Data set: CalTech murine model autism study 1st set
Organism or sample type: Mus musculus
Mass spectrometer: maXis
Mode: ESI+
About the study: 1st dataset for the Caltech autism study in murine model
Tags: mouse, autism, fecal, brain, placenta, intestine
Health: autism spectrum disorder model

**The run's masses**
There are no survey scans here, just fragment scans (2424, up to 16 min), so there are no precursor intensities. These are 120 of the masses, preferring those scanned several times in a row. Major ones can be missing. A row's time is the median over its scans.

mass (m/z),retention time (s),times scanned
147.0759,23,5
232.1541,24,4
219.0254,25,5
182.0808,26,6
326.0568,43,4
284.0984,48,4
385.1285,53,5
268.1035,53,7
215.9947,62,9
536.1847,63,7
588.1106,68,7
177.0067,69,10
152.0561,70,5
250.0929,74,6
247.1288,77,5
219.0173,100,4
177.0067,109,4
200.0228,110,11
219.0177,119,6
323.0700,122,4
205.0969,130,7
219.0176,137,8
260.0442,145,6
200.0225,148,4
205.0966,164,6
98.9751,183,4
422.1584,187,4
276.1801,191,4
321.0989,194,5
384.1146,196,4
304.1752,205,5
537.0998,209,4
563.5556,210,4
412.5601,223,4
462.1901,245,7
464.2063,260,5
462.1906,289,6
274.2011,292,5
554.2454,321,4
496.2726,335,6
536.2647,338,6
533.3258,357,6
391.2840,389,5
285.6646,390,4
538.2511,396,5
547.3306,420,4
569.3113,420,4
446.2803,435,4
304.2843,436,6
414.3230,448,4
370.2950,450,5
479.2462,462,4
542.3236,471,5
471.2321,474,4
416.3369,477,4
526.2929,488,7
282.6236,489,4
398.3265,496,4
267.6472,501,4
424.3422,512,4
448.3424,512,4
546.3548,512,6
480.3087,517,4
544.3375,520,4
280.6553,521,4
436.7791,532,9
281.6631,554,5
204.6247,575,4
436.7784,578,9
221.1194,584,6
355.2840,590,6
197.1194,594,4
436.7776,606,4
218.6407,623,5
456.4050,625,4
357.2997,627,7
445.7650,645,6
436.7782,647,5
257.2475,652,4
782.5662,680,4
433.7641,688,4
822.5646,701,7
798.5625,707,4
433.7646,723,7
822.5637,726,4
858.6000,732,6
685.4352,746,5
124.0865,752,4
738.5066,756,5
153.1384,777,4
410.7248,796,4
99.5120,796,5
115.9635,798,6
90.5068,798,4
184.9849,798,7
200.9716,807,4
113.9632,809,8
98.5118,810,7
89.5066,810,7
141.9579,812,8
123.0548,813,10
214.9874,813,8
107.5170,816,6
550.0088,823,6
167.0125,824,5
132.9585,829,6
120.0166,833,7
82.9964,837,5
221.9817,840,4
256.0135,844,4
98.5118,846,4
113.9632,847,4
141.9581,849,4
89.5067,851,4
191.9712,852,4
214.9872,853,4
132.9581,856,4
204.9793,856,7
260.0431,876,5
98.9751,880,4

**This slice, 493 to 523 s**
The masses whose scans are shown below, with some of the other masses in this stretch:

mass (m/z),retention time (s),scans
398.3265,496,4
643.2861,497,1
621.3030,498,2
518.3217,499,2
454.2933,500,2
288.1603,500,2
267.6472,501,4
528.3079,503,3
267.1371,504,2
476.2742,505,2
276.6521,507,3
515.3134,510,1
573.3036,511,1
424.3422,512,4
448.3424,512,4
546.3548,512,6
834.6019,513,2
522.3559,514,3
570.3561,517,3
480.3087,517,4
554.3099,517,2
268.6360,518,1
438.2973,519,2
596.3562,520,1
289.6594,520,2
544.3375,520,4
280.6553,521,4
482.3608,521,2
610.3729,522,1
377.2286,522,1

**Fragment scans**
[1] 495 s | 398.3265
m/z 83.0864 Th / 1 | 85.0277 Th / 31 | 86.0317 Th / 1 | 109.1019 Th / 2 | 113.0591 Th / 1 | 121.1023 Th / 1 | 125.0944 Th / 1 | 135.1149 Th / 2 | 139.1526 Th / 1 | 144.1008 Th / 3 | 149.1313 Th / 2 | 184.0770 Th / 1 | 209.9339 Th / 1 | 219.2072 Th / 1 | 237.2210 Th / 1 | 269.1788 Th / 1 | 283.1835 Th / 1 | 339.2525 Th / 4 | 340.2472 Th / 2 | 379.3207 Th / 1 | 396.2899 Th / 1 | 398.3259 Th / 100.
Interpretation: [M+H]+ of CAR 16:1, C23H43NO4 (rule-based lipid annotation).
Annotated peaks: m/z 85.0277 C4H5O2+; m/z 109.1019 C8H13+; m/z 144.1008 C7H14NO2+; m/z 149.1313 C11H17+; m/z 237.2210 C16H29O+; m/z 339.2525 C20H35O4+ (loss of C3H9N); m/z 340.2472 C19H34NO4+ (loss of C4H10); m/z 398.3259 C23H44NO4+ (precursor)

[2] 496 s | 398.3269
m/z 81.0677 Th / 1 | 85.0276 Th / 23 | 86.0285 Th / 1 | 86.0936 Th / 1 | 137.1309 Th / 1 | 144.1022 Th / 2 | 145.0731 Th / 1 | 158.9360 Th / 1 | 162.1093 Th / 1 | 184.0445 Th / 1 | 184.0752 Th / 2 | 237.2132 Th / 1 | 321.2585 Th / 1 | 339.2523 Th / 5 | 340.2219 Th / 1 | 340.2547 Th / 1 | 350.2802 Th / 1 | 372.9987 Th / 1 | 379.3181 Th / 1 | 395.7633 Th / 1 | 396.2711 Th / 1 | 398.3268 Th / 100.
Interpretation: Level 3: CAR 16:1 | C23H43NO4 | [M+H]+.
Annotated peaks: m/z 85.0276 C4H5O2+; m/z 137.1309 C10H17+; m/z 144.1022 C7H14NO2+; m/z 339.2523 C20H35O4+ (loss of C3H9N); m/z 398.3268 C23H44NO4+ (precursor)

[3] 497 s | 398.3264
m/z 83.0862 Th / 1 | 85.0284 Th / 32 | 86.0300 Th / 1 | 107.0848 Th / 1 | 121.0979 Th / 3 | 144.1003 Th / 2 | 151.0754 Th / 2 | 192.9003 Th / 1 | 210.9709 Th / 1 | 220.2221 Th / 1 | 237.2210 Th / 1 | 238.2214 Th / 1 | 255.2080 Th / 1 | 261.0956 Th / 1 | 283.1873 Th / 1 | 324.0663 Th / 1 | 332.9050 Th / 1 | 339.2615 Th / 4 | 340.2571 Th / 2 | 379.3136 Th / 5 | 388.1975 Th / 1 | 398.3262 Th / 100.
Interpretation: Composition C23H44NO4+; not identified further. (p = 0.99).
Annotated peaks: m/z 85.0284 C4H5O2+; m/z 107.0848 C8H11+; m/z 144.1003 C7H14NO2+; m/z 151.0754 C9H11O2+; m/z 398.3262 C23H44NO4+ (precursor)

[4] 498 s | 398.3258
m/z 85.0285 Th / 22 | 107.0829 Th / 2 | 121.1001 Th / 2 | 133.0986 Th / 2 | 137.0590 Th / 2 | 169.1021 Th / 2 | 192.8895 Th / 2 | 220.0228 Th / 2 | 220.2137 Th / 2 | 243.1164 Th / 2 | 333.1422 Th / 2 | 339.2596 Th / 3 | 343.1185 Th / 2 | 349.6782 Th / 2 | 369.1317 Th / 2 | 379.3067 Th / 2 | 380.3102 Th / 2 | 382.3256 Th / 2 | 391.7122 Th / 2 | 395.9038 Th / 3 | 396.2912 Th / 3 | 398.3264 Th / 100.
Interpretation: Composition C23H44NO4+; not identified further. (p = 0.93). Likely class: Fatty Acyls.
Annotated peaks: m/z 85.0285 C4H5O2+; m/z 121.1001 C9H13+; m/z 137.0590 C8H9O2+; m/z 398.3264 C23H44NO4+ (precursor)

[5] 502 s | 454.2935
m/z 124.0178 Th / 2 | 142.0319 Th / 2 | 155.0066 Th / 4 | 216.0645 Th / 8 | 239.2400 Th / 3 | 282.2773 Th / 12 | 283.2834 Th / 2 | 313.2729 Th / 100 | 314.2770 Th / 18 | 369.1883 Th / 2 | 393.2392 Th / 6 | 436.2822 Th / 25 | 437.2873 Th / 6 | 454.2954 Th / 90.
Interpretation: [M+H]+ of LPE 16:0, C21H44NO7P (rule-based lipid annotation).
Annotated peaks: m/z 282.2773 C18H36NO+; m/z 313.2729 C19H37O3+; m/z 393.2392 C19H38O6P+ (loss of C2H7NO); m/z 436.2822 C21H43NO6P+ (loss of H2O); m/z 454.2954 C21H45NO7P+ (precursor)

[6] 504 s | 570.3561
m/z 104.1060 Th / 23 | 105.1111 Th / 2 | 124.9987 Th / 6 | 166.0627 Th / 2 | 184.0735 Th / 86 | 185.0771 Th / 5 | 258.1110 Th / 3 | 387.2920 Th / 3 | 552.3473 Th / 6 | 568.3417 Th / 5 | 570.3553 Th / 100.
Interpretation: Level 3: LPC 22:5 | C30H52NO7P | [M+H]+.
Annotated peaks: m/z 104.1060 C5H14NO+; m/z 124.9987 C2H6O4P+; m/z 184.0735 C5H15NO4P+; m/z 570.3553 C30H53NO7P+ (precursor)

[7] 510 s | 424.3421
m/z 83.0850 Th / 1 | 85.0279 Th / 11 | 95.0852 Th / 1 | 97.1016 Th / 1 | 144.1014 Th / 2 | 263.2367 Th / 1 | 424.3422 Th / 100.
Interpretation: Composition C25H46NO4+; not identified further. (p = 1.00). Likely class: Fatty Acyls.
Annotated peaks: m/z 83.0850 C6H11+; m/z 85.0279 C4H5O2+; m/z 95.0852 C7H11+; m/z 97.1016 C7H13+; m/z 144.1014 C7H14NO2+; m/z 263.2367 C18H31O+; m/z 424.3422 C25H46NO4+ (precursor)

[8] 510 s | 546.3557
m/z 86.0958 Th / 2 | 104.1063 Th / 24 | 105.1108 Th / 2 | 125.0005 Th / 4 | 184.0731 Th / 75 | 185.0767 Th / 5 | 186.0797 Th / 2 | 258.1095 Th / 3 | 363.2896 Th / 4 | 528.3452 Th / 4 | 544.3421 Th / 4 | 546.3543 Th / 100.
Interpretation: Lipid: LPC 20:3 (C28H52NO7P, [M+H]+).
Annotated peaks: m/z 104.1063 C5H14NO+; m/z 184.0731 C5H15NO4P+; m/z 258.1095 C8H21NO6P+; m/z 363.2896 C23H39O3+; m/z 528.3452 C28H51NO6P+ (loss of H2O); m/z 546.3543 C28H53NO7P+ (precursor)

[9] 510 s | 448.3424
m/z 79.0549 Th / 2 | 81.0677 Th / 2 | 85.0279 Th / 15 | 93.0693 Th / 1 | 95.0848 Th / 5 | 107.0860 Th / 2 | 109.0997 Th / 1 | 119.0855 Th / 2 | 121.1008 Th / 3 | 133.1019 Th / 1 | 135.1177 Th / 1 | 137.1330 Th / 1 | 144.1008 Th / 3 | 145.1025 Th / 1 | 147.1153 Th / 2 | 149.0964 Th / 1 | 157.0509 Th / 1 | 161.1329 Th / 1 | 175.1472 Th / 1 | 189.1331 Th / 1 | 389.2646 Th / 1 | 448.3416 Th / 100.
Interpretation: [M+H]+ of CAR 20:4, C27H45NO4 (rule-based lipid annotation).
Annotated peaks: m/z 79.0549 C6H7+; m/z 85.0279 C4H5O2+; m/z 93.0693 C7H9+; m/z 95.0848 C7H11+; m/z 107.0860 C8H11+; m/z 109.0997 C8H13+; m/z 119.0855 C9H11+; m/z 121.1008 C9H13+; m/z 137.1330 C10H17+; m/z 144.1008 C7H14NO2+; m/z 147.1153 C11H15+; m/z 149.0964 C10H13O+; m/z 161.1329 C12H17+; m/z 175.1472 C13H19+; m/z 389.2646 C24H37O4+ (loss of C3H9N); m/z 448.3416 C27H46NO4+ (precursor)

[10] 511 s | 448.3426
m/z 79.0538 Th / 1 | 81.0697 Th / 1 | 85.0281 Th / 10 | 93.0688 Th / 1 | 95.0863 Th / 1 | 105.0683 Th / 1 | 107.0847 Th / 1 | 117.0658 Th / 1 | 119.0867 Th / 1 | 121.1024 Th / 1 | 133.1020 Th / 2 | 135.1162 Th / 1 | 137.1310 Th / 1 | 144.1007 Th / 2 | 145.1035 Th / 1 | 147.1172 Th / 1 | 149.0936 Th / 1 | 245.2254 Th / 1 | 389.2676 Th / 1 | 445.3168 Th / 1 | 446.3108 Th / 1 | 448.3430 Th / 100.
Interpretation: acylcarnitine; CAR 20:4; C27H45NO4; [M+H]+.
Annotated peaks: m/z 79.0538 C6H7+; m/z 81.0697 C6H9+; m/z 85.0281 C4H5O2+; m/z 93.0688 C7H9+; m/z 95.0863 C7H11+; m/z 107.0847 C8H11+; m/z 135.1162 C10H15+; m/z 137.1310 C10H17+; m/z 144.1007 C7H14NO2+; m/z 147.1172 C11H15+; m/z 245.2254 C18H29+; m/z 389.2676 C24H37O4+ (loss of C3H9N); m/z 448.3430 C27H46NO4+ (precursor)

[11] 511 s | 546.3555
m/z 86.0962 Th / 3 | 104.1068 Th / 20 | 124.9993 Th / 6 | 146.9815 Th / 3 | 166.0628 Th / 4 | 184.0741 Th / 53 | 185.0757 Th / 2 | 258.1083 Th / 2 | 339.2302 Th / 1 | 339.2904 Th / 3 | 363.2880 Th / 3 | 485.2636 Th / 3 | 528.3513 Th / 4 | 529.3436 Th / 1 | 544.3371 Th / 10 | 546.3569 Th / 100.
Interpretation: Likely formula C28H52NO7P ([M+H]+, ion C28H53NO7P+). (p = 0.97). Likely class: Glycerophospholipids.
Annotated peaks: m/z 86.0962 C5H12N+; m/z 104.1068 C5H14NO+; m/z 124.9993 C2H6O4P+; m/z 166.0628 C5H13NO3P+; m/z 339.2904 C21H39O3+; m/z 363.2880 C23H39O3+; m/z 546.3569 C28H53NO7P+ (precursor)

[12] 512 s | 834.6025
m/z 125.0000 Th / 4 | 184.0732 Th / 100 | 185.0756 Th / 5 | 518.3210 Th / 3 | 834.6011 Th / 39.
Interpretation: Lipid: PC 40:6 (C48H84NO8P, [M+H]+).
Annotated peaks: m/z 125.0000 C2H6O4P+; m/z 184.0732 C5H15NO4P+; m/z 834.6011 C48H85NO8P+ (precursor)

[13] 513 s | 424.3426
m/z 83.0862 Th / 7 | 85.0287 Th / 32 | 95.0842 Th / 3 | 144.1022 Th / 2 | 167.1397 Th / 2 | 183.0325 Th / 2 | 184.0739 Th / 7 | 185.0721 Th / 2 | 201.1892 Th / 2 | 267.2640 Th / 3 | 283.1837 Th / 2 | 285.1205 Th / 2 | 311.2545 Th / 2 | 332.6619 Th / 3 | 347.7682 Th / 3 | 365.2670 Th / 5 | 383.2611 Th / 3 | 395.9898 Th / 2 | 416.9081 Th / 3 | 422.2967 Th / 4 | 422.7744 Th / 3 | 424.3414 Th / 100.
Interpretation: Lipid: CAR 18:2 (C25H45NO4, [M+H]+).
Annotated peaks: m/z 83.0862 C6H11+; m/z 85.0287 C4H5O2+; m/z 95.0842 C7H11+; m/z 144.1022 C7H14NO2+; m/z 365.2670 C22H37O4+ (loss of C3H9N); m/z 424.3414 C25H46NO4+ (precursor)

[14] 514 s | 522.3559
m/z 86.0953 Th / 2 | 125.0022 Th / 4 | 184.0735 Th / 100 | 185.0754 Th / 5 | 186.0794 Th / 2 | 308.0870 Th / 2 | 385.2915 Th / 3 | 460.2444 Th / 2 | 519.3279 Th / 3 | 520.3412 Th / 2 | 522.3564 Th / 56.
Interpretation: Composition C26H53NO7P+; not identified further. (p = 1.00). Likely class: Glycerophospholipids.
Annotated peaks: m/z 184.0735 C5H15NO4P+; m/z 522.3564 C26H53NO7P+ (precursor)

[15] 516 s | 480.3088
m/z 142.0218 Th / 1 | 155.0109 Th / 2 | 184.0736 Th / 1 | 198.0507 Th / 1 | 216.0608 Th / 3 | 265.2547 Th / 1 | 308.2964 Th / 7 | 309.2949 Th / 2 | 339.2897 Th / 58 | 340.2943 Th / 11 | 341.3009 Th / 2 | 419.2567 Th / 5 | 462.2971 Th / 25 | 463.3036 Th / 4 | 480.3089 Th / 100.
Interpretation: Level 3: LPE 18:1 | C23H46NO7P | [M+H]+.
Annotated peaks: m/z 339.2897 C21H39O3+; m/z 419.2567 C21H40O6P+ (loss of C2H7NO); m/z 462.2971 C23H45NO6P+ (loss of H2O)

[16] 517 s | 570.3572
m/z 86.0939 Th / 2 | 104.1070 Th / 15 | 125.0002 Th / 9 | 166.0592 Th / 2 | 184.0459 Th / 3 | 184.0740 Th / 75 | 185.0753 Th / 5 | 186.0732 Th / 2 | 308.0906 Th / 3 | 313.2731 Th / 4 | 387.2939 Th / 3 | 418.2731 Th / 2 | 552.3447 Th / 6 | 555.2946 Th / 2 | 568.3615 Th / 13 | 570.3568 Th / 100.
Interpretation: Fragments are those of a lysophosphatidylcholine. Mass fits LPC 22:5, C30H52NO7P, as [M+H]+.
Annotated peaks: m/z 104.1070 C5H14NO+; m/z 125.0002 C2H6O4P+; m/z 313.2731 C19H37O3+; m/z 552.3447 C30H51NO6P+ (loss of H2O); m/z 570.3568 C30H53NO7P+ (precursor)

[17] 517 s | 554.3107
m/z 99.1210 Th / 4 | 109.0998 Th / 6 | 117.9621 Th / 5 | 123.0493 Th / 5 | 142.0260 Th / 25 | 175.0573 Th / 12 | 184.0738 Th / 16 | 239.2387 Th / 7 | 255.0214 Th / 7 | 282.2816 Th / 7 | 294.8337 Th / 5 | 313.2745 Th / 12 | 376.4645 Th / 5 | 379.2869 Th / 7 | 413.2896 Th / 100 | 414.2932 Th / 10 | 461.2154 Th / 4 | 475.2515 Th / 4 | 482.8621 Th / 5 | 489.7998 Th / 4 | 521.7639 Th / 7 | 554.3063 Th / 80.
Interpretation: Ion formula probably C25H49NO10P+. (p = 0.89). Likely class: Glycerophospholipids. This scan alone may not settle the call.
Annotated peaks: m/z 109.0998 C8H13+; m/z 142.0260 C2H9NO4P+; m/z 313.2745 C19H37O3+; m/z 413.2896 C23H41O6+; m/z 554.3063 C25H49NO10P+ (precursor)

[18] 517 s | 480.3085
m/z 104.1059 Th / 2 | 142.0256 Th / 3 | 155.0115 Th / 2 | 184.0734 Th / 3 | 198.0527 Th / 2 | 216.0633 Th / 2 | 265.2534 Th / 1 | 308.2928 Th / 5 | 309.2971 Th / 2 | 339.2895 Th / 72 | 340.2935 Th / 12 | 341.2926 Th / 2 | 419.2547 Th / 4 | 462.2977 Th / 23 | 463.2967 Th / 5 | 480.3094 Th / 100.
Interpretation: Level 3: LPE 18:1 | C23H46NO7P | [M+H]+.
Annotated peaks: m/z 308.2928 C20H38NO+; m/z 339.2895 C21H39O3+; m/z 419.2547 C21H40O6P+ (loss of C2H7NO); m/z 462.2977 C23H45NO6P+ (loss of H2O); m/z 480.3094 C23H47NO7P+ (precursor)

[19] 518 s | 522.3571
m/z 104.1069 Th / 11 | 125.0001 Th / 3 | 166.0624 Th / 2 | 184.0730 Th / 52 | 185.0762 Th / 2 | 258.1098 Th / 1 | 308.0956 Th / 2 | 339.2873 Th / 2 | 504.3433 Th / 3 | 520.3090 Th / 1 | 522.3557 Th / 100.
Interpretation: [M+H]+ of LPC 18:1, C26H52NO7P (rule-based lipid annotation).
Annotated peaks: m/z 104.1069 C5H14NO+; m/z 125.0001 C2H6O4P+; m/z 166.0624 C5H13NO3P+; m/z 184.0730 C5H15NO4P+; m/z 339.2873 C21H39O3+; m/z 504.3433 C26H51NO6P+ (loss of H2O); m/z 522.3557 C26H53NO7P+ (precursor)

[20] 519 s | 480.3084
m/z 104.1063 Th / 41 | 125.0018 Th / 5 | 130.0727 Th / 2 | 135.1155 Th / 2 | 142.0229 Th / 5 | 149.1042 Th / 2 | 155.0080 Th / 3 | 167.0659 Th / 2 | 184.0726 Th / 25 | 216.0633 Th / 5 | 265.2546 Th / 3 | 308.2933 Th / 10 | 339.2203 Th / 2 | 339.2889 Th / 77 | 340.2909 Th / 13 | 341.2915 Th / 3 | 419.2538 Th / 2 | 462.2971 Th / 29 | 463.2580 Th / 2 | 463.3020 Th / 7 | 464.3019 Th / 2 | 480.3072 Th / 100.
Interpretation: Composition C23H47NO7P+; not identified further. (p = 1.00).
Annotated peaks: m/z 104.1063 C5H14NO+; m/z 184.0726 C5H15NO4P+; m/z 308.2933 C20H38NO+; m/z 339.2889 C21H39O3+; m/z 462.2971 C23H45NO6P+ (loss of H2O); m/z 480.3072 C23H47NO7P+ (precursor)

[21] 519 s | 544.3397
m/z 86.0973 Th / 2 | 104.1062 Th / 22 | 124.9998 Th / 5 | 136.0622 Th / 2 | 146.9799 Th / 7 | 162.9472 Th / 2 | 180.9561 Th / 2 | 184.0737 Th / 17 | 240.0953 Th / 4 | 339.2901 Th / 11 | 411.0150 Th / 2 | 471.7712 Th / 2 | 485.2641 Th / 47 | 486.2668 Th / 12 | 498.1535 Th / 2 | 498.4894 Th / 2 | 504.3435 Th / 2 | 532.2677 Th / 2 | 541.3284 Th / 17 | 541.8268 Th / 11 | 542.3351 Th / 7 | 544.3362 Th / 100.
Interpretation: Likely formula C26H52NO7P ([M+Na]+, ion C26H52NNaO7P+). (p = 0.94). Likely class: Glycerophospholipids.
Annotated peaks: m/z 104.1062 C5H14NO+; m/z 339.2901 C21H39O3+; m/z 485.2641 C23H43NaO7P+ (loss of C3H9N); m/z 544.3362 C26H52NNaO7P+ (precursor)

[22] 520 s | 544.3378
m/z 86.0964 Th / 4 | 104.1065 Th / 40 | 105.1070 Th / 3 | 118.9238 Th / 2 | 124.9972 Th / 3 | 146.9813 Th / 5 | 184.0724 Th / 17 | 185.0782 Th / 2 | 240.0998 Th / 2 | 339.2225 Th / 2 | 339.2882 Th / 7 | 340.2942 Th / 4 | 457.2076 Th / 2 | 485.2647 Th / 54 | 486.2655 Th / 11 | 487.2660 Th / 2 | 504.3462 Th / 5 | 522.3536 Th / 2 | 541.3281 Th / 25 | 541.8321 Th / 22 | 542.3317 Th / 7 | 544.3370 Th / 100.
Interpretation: Likely formula C26H52NO7P ([M+Na]+, ion C26H52NNaO7P+). (p = 0.96).
Annotated peaks: m/z 86.0964 C5H12N+; m/z 104.1065 C5H14NO+; m/z 146.9813 C2H5NaO4P+; m/z 339.2882 C21H39O3+; m/z 485.2647 C23H43NaO7P+ (loss of C3H9N); m/z 504.3462 C26H51NO6P+ (loss of HNaO); m/z 544.3370 C26H52NNaO7P+ (precursor)

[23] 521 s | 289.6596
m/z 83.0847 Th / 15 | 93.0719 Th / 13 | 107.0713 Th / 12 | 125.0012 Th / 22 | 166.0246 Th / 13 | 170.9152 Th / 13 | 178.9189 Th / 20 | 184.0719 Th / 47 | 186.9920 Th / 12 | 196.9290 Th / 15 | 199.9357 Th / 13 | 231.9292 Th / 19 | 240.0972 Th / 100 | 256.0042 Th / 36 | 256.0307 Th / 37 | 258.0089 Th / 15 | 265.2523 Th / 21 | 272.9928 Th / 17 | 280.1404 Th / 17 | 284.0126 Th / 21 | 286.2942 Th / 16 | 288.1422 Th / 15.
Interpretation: Fragments with one fitting formula: 83.0847 C6H11+.

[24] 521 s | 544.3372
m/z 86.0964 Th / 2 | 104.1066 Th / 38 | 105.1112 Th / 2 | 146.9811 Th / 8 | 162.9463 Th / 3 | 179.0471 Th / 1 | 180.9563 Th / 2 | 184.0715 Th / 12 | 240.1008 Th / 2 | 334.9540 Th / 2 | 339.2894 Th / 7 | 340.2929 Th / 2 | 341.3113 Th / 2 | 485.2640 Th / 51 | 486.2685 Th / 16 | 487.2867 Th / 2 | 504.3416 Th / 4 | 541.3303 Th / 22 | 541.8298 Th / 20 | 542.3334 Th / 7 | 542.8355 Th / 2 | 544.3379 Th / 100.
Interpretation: Likely formula C26H52NO7P ([M+Na]+, ion C26H52NNaO7P+). (p = 0.95). Likely class: Glycerophospholipids.
Annotated peaks: m/z 104.1066 C5H14NO+; m/z 146.9811 C2H5NaO4P+; m/z 339.2894 C21H39O3+; m/z 485.2640 C23H43NaO7P+ (loss of C3H9N)

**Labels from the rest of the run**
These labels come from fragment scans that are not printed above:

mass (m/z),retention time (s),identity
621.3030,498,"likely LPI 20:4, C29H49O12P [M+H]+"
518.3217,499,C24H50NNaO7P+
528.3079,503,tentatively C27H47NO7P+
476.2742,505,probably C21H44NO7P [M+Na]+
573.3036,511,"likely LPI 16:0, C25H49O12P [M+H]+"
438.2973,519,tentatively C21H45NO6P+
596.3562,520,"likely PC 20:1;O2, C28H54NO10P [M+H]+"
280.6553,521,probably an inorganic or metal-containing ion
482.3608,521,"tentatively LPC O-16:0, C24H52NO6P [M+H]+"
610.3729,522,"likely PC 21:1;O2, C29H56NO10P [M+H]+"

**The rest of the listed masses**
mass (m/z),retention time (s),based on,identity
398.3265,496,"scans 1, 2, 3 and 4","CAR 16:1, C23H43NO4 [M+H]+"
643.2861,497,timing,probably [M+Na]+ of the molecule that gives 621.3030 (likely LPI 20:4)
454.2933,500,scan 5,"LPE 16:0, C21H44NO7P [M+H]+"
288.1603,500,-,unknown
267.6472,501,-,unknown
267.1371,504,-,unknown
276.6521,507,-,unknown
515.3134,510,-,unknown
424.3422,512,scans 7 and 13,"CAR 18:2, C25H45NO4 [M+H]+"
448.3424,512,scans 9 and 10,"CAR 20:4, C27H45NO4 [M+H]+"
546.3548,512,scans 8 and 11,"LPC 20:3, C28H52NO7P [M+H]+"
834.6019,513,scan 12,"PC 40:6, C48H84NO8P [M+H]+"
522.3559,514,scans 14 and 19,"LPC 18:1, C26H52NO7P [M+H]+"
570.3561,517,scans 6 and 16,"LPC 22:5, C30H52NO7P [M+H]+"
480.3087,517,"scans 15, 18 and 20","LPE 18:1, C23H46NO7P [M+H]+"
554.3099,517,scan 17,tentatively C25H49NO10P+
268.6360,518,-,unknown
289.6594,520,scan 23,unknown
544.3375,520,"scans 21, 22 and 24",probably C26H52NO7P [M+Na]+
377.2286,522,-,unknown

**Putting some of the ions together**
- At 498 s, 2 masses probably come from one molecule, likely LPI 20:4 (C29H49O12P): 621.3030 [M+H]+ and 643.2861 [M+Na]+.